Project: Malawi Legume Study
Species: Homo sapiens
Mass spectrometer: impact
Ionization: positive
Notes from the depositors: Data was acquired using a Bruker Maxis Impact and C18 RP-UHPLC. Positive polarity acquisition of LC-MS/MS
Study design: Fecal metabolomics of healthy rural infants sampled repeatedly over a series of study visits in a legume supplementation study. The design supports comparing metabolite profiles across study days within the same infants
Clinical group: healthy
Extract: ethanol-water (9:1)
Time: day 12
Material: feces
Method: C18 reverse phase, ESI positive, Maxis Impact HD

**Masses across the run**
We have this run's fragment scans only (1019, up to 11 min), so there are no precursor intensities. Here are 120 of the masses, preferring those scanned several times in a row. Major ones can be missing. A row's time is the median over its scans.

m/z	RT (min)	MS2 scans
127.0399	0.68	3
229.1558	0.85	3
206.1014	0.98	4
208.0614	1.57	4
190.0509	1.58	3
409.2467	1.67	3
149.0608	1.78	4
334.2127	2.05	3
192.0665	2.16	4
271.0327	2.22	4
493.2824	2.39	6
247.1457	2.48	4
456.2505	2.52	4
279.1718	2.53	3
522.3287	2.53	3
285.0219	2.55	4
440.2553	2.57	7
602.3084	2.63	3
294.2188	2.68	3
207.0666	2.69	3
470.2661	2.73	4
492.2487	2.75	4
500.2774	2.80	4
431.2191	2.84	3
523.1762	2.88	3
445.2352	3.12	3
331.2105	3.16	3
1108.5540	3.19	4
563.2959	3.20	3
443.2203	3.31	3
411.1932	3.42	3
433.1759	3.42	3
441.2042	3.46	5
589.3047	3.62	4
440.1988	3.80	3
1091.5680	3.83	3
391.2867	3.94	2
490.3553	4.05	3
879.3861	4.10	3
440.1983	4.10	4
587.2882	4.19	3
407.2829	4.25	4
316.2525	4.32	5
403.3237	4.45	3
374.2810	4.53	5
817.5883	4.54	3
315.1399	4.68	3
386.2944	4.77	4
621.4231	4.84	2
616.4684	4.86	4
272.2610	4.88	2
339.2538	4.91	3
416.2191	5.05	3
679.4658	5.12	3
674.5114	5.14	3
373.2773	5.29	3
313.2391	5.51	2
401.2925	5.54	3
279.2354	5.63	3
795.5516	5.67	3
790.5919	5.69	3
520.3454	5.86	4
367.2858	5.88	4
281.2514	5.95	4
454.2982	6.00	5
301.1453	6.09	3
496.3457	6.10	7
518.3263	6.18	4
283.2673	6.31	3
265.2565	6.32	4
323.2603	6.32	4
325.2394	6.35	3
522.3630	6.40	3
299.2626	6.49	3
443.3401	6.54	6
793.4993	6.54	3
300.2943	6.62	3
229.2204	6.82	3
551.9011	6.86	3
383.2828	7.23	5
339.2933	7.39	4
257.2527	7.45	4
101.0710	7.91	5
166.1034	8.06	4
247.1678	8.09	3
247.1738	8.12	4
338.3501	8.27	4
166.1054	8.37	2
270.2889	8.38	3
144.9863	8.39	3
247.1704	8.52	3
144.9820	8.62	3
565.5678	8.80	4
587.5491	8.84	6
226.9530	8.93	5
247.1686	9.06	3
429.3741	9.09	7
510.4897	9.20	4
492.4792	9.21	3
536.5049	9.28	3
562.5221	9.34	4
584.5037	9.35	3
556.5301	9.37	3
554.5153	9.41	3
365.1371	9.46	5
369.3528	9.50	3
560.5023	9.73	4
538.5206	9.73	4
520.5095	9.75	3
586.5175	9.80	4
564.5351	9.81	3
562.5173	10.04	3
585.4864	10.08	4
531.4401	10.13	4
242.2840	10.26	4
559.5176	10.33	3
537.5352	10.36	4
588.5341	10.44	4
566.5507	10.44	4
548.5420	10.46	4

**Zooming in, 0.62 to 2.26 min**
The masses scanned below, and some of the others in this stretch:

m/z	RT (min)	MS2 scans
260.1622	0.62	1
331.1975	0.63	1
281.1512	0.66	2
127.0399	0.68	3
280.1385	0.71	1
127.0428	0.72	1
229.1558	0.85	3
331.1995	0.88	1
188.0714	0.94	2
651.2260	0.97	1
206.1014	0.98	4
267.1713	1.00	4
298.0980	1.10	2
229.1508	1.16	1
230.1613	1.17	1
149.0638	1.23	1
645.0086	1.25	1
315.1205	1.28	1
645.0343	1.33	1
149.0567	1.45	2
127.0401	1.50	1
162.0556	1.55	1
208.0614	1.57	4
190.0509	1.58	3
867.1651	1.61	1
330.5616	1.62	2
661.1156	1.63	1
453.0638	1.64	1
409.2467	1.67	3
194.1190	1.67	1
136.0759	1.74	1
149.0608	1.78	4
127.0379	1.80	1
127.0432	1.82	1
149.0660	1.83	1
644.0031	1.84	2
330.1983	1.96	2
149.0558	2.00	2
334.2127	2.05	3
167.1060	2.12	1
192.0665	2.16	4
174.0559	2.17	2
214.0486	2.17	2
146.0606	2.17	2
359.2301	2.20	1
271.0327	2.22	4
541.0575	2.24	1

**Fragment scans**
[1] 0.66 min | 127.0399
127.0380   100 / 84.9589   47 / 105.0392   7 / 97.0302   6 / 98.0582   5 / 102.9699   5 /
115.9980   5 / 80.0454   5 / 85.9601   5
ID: Best ion formula, uncertain: C6H7O3+. A better scan would help confirm this.

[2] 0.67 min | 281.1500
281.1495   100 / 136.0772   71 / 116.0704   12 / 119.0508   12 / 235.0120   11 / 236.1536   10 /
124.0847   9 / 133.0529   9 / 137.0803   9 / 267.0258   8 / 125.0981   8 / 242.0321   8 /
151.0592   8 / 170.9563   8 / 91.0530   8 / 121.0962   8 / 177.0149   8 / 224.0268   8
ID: Likely formula C14H20N2O4 ([M+H]+, ion C14H21N2O4+).

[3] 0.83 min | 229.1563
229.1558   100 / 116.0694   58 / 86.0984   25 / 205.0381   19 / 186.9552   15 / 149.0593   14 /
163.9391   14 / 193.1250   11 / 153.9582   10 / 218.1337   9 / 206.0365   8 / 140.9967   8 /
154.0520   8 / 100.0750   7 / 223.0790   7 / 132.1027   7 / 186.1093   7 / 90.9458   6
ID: Composition C11H21N2O3+; not identified further. A better scan would help confirm this.

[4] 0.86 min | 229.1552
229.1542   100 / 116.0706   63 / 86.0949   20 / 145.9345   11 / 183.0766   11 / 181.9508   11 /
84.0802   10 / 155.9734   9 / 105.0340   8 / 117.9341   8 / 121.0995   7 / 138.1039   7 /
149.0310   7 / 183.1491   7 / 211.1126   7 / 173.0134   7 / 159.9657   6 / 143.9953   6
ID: Likely formula C11H20N2O3 ([M+H]+, ion C11H21N2O3+).

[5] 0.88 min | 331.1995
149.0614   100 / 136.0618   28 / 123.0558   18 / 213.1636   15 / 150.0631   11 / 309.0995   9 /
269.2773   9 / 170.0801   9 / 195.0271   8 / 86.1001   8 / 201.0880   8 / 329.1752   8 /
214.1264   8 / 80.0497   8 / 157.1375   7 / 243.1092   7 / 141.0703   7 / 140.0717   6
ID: Best ion formula, uncertain: C14H27N4O5+. A better scan would help confirm this. Much of the strong signal is not assigned to this ion.

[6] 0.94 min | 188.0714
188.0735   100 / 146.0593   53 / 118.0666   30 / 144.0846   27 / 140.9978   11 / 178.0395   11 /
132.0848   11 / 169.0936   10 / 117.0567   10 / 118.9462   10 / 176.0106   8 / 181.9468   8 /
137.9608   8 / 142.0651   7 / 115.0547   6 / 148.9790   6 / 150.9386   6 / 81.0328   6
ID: Neutral losses: CH2O2 to 142.0651. Low-mass fragments fit 142.0651 C10H8N+, 115.0547 C9H7+.

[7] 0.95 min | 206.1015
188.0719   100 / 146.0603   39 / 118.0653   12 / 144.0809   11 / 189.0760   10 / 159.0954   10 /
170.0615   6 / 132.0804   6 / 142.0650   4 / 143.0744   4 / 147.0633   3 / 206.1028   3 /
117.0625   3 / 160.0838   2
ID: Low-mass fragments fit 144.0809 C10H10N+, 118.0653 C8H8N+.

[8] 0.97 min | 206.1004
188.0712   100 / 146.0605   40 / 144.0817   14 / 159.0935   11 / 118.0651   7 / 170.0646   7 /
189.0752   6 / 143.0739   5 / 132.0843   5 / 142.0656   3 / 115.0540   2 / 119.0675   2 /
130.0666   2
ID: Low-mass fragments fit 144.0817 C10H10N+, 118.0651 C8H8N+.

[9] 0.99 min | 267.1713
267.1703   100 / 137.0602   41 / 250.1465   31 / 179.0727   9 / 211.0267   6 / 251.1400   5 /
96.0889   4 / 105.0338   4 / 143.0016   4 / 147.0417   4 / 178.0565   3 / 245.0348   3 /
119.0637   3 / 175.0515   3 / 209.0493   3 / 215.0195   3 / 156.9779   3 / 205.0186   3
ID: Best ion formula, uncertain: C14H23N2O3+.

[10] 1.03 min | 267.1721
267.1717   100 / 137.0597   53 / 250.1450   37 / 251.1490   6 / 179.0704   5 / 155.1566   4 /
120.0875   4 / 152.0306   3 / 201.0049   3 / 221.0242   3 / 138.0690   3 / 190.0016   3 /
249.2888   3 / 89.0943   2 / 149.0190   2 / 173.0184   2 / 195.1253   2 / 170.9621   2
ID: Likely formula C14H22N2O3 ([M+H]+, ion C14H23N2O3+). A better scan would help confirm this. Confidence 0.78.
Assigned peaks:
137.0597 C8H9O2+
179.0704 C10H11O3+
250.1450 C14H20NO3+
267.1717 precursor
Structure candidates for C14H22N2O3 [M+H]+, most likely first:
COc1cc(CCC(=O)NCCCCN)ccc1O, p=0.12
not listed, p=0.88

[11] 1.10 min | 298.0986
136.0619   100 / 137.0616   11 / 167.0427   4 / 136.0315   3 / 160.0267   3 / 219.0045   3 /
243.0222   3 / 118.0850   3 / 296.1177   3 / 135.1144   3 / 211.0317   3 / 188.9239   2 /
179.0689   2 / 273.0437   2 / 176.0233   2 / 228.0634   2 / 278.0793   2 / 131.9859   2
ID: Tentatively 5'-methylthioadenosine, CSCC1OC(n2cnc3c(N)ncnc32)C(O)C1O or a related isomer (C11H15N5O3S, [M+H]+). A better scan would help confirm this. Confidence 0.67.
Assigned peaks:
136.0619 C5H6N5+
Structure candidates for C11H15N5O3S [M+H]+, most likely first:
5'-methylthioadenosine, CSCC1OC(n2cnc3c(N)ncnc32)C(O)C1O, p=0.29
CSC1C(O)C(CO)OC1n1cnc2c(N)ncnc21, p=0.14
CC1(n2cnc3c(N)ncnc32)OC(CO)C(O)C1S, p=0.03
CSC1C(CO)OC(n2cnc3c(N)ncnc32)C1O, p=0.03
not listed, p=0.51

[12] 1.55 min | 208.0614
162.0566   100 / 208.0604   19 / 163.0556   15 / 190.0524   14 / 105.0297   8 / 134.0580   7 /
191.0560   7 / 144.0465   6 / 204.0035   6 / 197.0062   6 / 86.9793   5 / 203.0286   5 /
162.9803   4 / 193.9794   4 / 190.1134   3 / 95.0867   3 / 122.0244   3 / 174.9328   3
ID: Best ion formula, uncertain: C10H10NO4+. A better scan would help confirm this.

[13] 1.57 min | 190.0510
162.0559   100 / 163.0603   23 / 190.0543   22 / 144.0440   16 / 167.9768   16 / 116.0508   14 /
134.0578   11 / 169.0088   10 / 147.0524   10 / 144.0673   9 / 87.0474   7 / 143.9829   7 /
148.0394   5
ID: Likely formula C10H7NO3 ([M+H]+, ion C10H8NO3+). A better scan would help confirm this. Confidence 0.82.
Assigned peaks:
116.0508 C8H6N+
144.0440 C9H6NO+
148.0394 C8H6NO2+
162.0559 C9H8NO2+
Structure candidates for C10H7NO3 [M+H]+, most likely first:
Kynurenic acid, O=C(O)c1cc(=O)c2ccccc2[nH]1, p=0.23
8-hydroxy-2-quinolinecarboxylic acid, O=C(O)c1ccc2cccc(O)c2n1, p=0.06
not listed, p=0.71

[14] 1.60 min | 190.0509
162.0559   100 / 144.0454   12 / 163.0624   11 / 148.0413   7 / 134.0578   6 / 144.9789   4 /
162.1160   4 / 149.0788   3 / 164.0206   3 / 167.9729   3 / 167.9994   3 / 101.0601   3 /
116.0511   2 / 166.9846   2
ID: Tentatively Kynurenic acid, O=C(O)c1cc(=O)c2ccccc2[nH]1 (C10H7NO3, [M+H]+). Confidence 0.51. Likely class: Quinolines and derivatives. A better scan would help confirm this.
Assigned peaks:
144.0454 C9H6NO+
162.0559 C9H8NO2+
Structure candidates for C10H7NO3 [M+H]+, most likely first:
Kynurenic acid, O=C(O)c1cc(=O)c2ccccc2[nH]1, p=0.51
8-hydroxy-2-quinolinecarboxylic acid, O=C(O)c1ccc2cccc(O)c2n1, p=0.05
not listed, p=0.44

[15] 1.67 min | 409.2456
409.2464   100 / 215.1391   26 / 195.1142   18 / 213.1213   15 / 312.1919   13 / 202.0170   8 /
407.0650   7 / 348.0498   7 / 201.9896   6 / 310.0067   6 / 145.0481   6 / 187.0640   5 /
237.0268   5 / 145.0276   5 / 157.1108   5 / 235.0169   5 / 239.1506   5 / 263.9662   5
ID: Best ion formula, uncertain: C25H33N2O3+. A better scan would help confirm this.

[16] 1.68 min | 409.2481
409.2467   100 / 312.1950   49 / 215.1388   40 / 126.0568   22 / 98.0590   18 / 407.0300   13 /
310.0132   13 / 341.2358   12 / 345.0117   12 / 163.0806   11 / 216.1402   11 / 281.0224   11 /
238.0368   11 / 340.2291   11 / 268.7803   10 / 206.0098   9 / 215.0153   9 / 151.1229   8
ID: Best ion formula, uncertain: C20H33N4O5+. A better scan would help confirm this.

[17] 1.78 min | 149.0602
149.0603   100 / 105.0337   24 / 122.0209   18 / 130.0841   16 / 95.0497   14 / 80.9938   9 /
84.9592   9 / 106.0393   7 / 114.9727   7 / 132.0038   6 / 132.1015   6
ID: Likely formula C9H8O2 ([M+H]+, ion C9H9O2+).

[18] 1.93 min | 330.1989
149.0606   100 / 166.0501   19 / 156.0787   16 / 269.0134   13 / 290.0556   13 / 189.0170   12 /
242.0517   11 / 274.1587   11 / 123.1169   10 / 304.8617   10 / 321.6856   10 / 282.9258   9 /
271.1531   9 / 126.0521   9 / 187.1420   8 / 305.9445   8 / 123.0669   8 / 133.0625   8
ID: Low-mass fragments fit 123.1169 C9H15+.

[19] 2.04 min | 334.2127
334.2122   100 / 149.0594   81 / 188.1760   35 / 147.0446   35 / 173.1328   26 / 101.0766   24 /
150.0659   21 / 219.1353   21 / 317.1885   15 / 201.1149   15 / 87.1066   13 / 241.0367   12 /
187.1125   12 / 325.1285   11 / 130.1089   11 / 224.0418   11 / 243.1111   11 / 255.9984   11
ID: Best ion formula, uncertain: C18H28N3O3+. Confidence 0.54.
Assigned peaks:
147.0446 C9H7O2+
149.0594 C9H9O2+
150.0659 C7H8N3O+
173.1328 C13H17+
187.1125 C13H15O+
188.1760 C9H22N3O+
317.1885 C18H25N2O3+
334.2122 precursor

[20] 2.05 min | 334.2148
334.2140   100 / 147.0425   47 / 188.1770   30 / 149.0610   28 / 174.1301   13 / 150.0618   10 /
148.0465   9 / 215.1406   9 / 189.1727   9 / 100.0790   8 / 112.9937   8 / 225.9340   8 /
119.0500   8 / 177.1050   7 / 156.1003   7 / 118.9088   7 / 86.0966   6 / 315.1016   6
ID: Likely formula C18H27N3O3 ([M+H]+, ion C18H28N3O3+). A better scan would help confirm this. Confidence 0.80.
Assigned peaks:
86.0966 C5H12N+
119.0500 C8H7O+
149.0610 C9H9O2+
215.1406 C10H19N2O3+
334.2140 precursor

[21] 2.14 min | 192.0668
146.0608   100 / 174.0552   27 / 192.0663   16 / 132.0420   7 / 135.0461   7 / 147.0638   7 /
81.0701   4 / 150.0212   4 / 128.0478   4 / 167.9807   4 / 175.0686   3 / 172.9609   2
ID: Tentatively (2-oxo-2,3-dihydro-1H-indol-3-yl)acetic acid, O=C(O)CC1C(O)=Nc2ccccc21 (C10H9NO3, [M+H]+). A better scan would help confirm this. Confidence 0.56.
Assigned peaks:
146.0608 C9H8NO+
174.0552 C10H8NO2+
192.0663 precursor
Structure candidates for C10H9NO3 [M+H]+, most likely first:
(2-oxo-2,3-dihydro-1H-indol-3-yl)acetic acid, O=C(O)CC1C(O)=Nc2ccccc21, p=0.56
5-hydroxyindole-3-acetic acid, O=C(O)Cc1c[nH]c2ccc(O)cc12, p=0.04
not listed, p=0.40

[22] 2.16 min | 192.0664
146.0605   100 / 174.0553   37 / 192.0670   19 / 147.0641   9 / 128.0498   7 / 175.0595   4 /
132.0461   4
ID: Likely (2-oxo-2,3-dihydro-1H-indol-3-yl)acetic acid, O=C(O)CC1C(O)=Nc2ccccc21 (C10H9NO3, [M+H]+). Confidence 0.78. Likely class: Indoles and derivatives.
Assigned peaks:
128.0498 C9H6N+
146.0605 C9H8NO+
174.0553 C10H8NO2+
192.0670 precursor
Structure candidates for C10H9NO3 [M+H]+, most likely first:
(2-oxo-2,3-dihydro-1H-indol-3-yl)acetic acid, O=C(O)CC1C(O)=Nc2ccccc21, p=0.78
4-hydroxy-1,2-dihydroquinoline-2-carboxylic acid, O=C(O)C1C=C(O)c2ccccc2N1, p=0.03
not listed, p=0.19

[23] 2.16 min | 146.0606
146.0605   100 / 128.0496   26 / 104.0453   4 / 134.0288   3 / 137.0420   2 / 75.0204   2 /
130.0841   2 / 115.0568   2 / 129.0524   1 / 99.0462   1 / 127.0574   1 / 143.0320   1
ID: Best ion formula, uncertain: C9H8NO+. May be an in-source fragment. Confidence 0.83.
Assigned peaks:
128.0496 C9H6N+
146.0605 precursor

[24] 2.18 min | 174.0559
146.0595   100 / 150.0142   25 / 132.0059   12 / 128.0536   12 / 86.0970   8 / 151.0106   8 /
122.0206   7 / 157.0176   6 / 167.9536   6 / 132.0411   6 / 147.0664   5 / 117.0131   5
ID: Comes out with scan 22, and together they fit one molecule, C10H9NO3, as [M+H]+ there and [M+H-H2O]+ here. So this ion is probably C10H8NO2+.
Assigned peaks:
146.0595 C9H8NO+
Structure candidates, most likely first:
(2-oxo-2,3-dihydro-1H-indol-3-yl)acetic acid, O=C(O)CC1C(O)=Nc2ccccc21 as [M+H-H2O]+, p=0.07
N-Phenylmaleimide, O=C1C=CC(=O)N1c1ccccc1 as [M+H]+, p=0.03
not listed, p=0.90

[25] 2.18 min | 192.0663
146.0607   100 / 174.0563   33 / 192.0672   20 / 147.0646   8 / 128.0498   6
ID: Likely (2-oxo-2,3-dihydro-1H-indol-3-yl)acetic acid, O=C(O)CC1C(O)=Nc2ccccc21 (C10H9NO3, [M+H]+). Confidence 0.78. Likely class: Indoles and derivatives.
Assigned peaks:
128.0498 C9H6N+
146.0607 C9H8NO+
174.0563 C10H8NO2+
192.0672 precursor
Structure candidates for C10H9NO3 [M+H]+, most likely first:
(2-oxo-2,3-dihydro-1H-indol-3-yl)acetic acid, O=C(O)CC1C(O)=Nc2ccccc21, p=0.78
4-hydroxy-1,2-dihydroquinoline-2-carboxylic acid, O=C(O)C1C=C(O)c2ccccc2N1, p=0.03
not listed, p=0.19

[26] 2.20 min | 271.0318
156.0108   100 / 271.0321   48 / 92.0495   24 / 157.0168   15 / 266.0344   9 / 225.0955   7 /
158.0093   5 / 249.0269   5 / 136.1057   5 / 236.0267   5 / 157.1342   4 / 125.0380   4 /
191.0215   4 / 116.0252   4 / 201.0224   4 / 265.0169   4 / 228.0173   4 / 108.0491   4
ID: Likely sulfamethizole, Cc1nnc(NS(=O)(=O)c2ccc(N)cc2)s1 (C9H10N4O2S2, [M+H]+). Confidence 0.88. Likely class: Benzene and substituted derivatives.
Assigned peaks:
92.0495 C6H6N+
156.0108 C6H6NO2S+
158.0093 C6H8NS2+
271.0321 precursor
Structure candidates for C9H10N4O2S2 [M+H]+, most likely first:
sulfamethizole, Cc1nnc(NS(=O)(=O)c2ccc(N)cc2)s1, p=0.88
not listed, p=0.12

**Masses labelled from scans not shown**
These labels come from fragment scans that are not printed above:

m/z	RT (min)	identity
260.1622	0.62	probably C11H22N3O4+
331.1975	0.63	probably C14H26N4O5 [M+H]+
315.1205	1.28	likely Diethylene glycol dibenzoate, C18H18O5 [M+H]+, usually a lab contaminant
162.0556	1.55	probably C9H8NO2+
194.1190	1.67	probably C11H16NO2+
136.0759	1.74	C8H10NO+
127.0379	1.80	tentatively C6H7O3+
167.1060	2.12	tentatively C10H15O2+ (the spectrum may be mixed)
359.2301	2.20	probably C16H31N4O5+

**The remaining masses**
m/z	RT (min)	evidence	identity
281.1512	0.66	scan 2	probably C14H20N2O4 [M+H]+
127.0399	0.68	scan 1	tentatively C6H7O3+
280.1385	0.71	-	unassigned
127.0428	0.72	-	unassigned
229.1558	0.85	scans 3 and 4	probably C11H20N2O3 [M+H]+
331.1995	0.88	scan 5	tentatively C14H27N4O5+ (the spectrum may be mixed)
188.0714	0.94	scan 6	unassigned
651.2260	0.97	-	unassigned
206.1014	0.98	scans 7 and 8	unassigned
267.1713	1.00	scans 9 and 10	probably C14H22N2O3 [M+H]+
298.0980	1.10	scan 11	tentatively 5'-methylthioadenosine or an isomer, C11H15N5O3S [M+H]+
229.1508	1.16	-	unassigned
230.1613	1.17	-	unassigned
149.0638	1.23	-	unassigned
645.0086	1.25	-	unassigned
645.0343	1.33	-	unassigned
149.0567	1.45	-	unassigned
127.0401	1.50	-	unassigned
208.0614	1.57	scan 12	tentatively C10H10NO4+
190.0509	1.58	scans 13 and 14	tentatively Kynurenic acid, C10H7NO3 [M+H]+
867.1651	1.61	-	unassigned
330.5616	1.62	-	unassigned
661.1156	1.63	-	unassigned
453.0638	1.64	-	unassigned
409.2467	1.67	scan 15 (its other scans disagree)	tentatively C25H33N2O3+
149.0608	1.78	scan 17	probably C9H8O2 [M+H]+
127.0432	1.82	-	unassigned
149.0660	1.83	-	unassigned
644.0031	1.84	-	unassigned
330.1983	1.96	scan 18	unassigned
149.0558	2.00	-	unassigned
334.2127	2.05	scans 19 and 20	probably C18H27N3O3 [M+H]+
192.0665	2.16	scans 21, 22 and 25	likely (2-oxo-2,3-dihydro-1H-indol-3-yl)acetic acid, C10H9NO3 [M+H]+
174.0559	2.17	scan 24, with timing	probably [M+H-H2O]+ of the molecule that gives 192.0665 (likely (2-oxo-2,3-dihydro-1H-indol-3-yl)acetic acid)
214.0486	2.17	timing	probably [M+Na]+ of the molecule that gives 192.0665 (likely (2-oxo-2,3-dihydro-1H-indol-3-yl)acetic acid)
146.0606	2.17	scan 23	tentatively C9H8NO+
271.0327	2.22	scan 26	likely sulfamethizole, C9H10N4O2S2 [M+H]+, often an added standard
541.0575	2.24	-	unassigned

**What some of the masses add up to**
- At 2.16 min, 3 masses probably come from one molecule, likely (2-oxo-2,3-dihydro-1H-indol-3-yl)acetic acid (C10H9NO3): 192.0665 [M+H]+, 214.0486 [M+Na]+ and 174.0559 [M+H-H2O]+.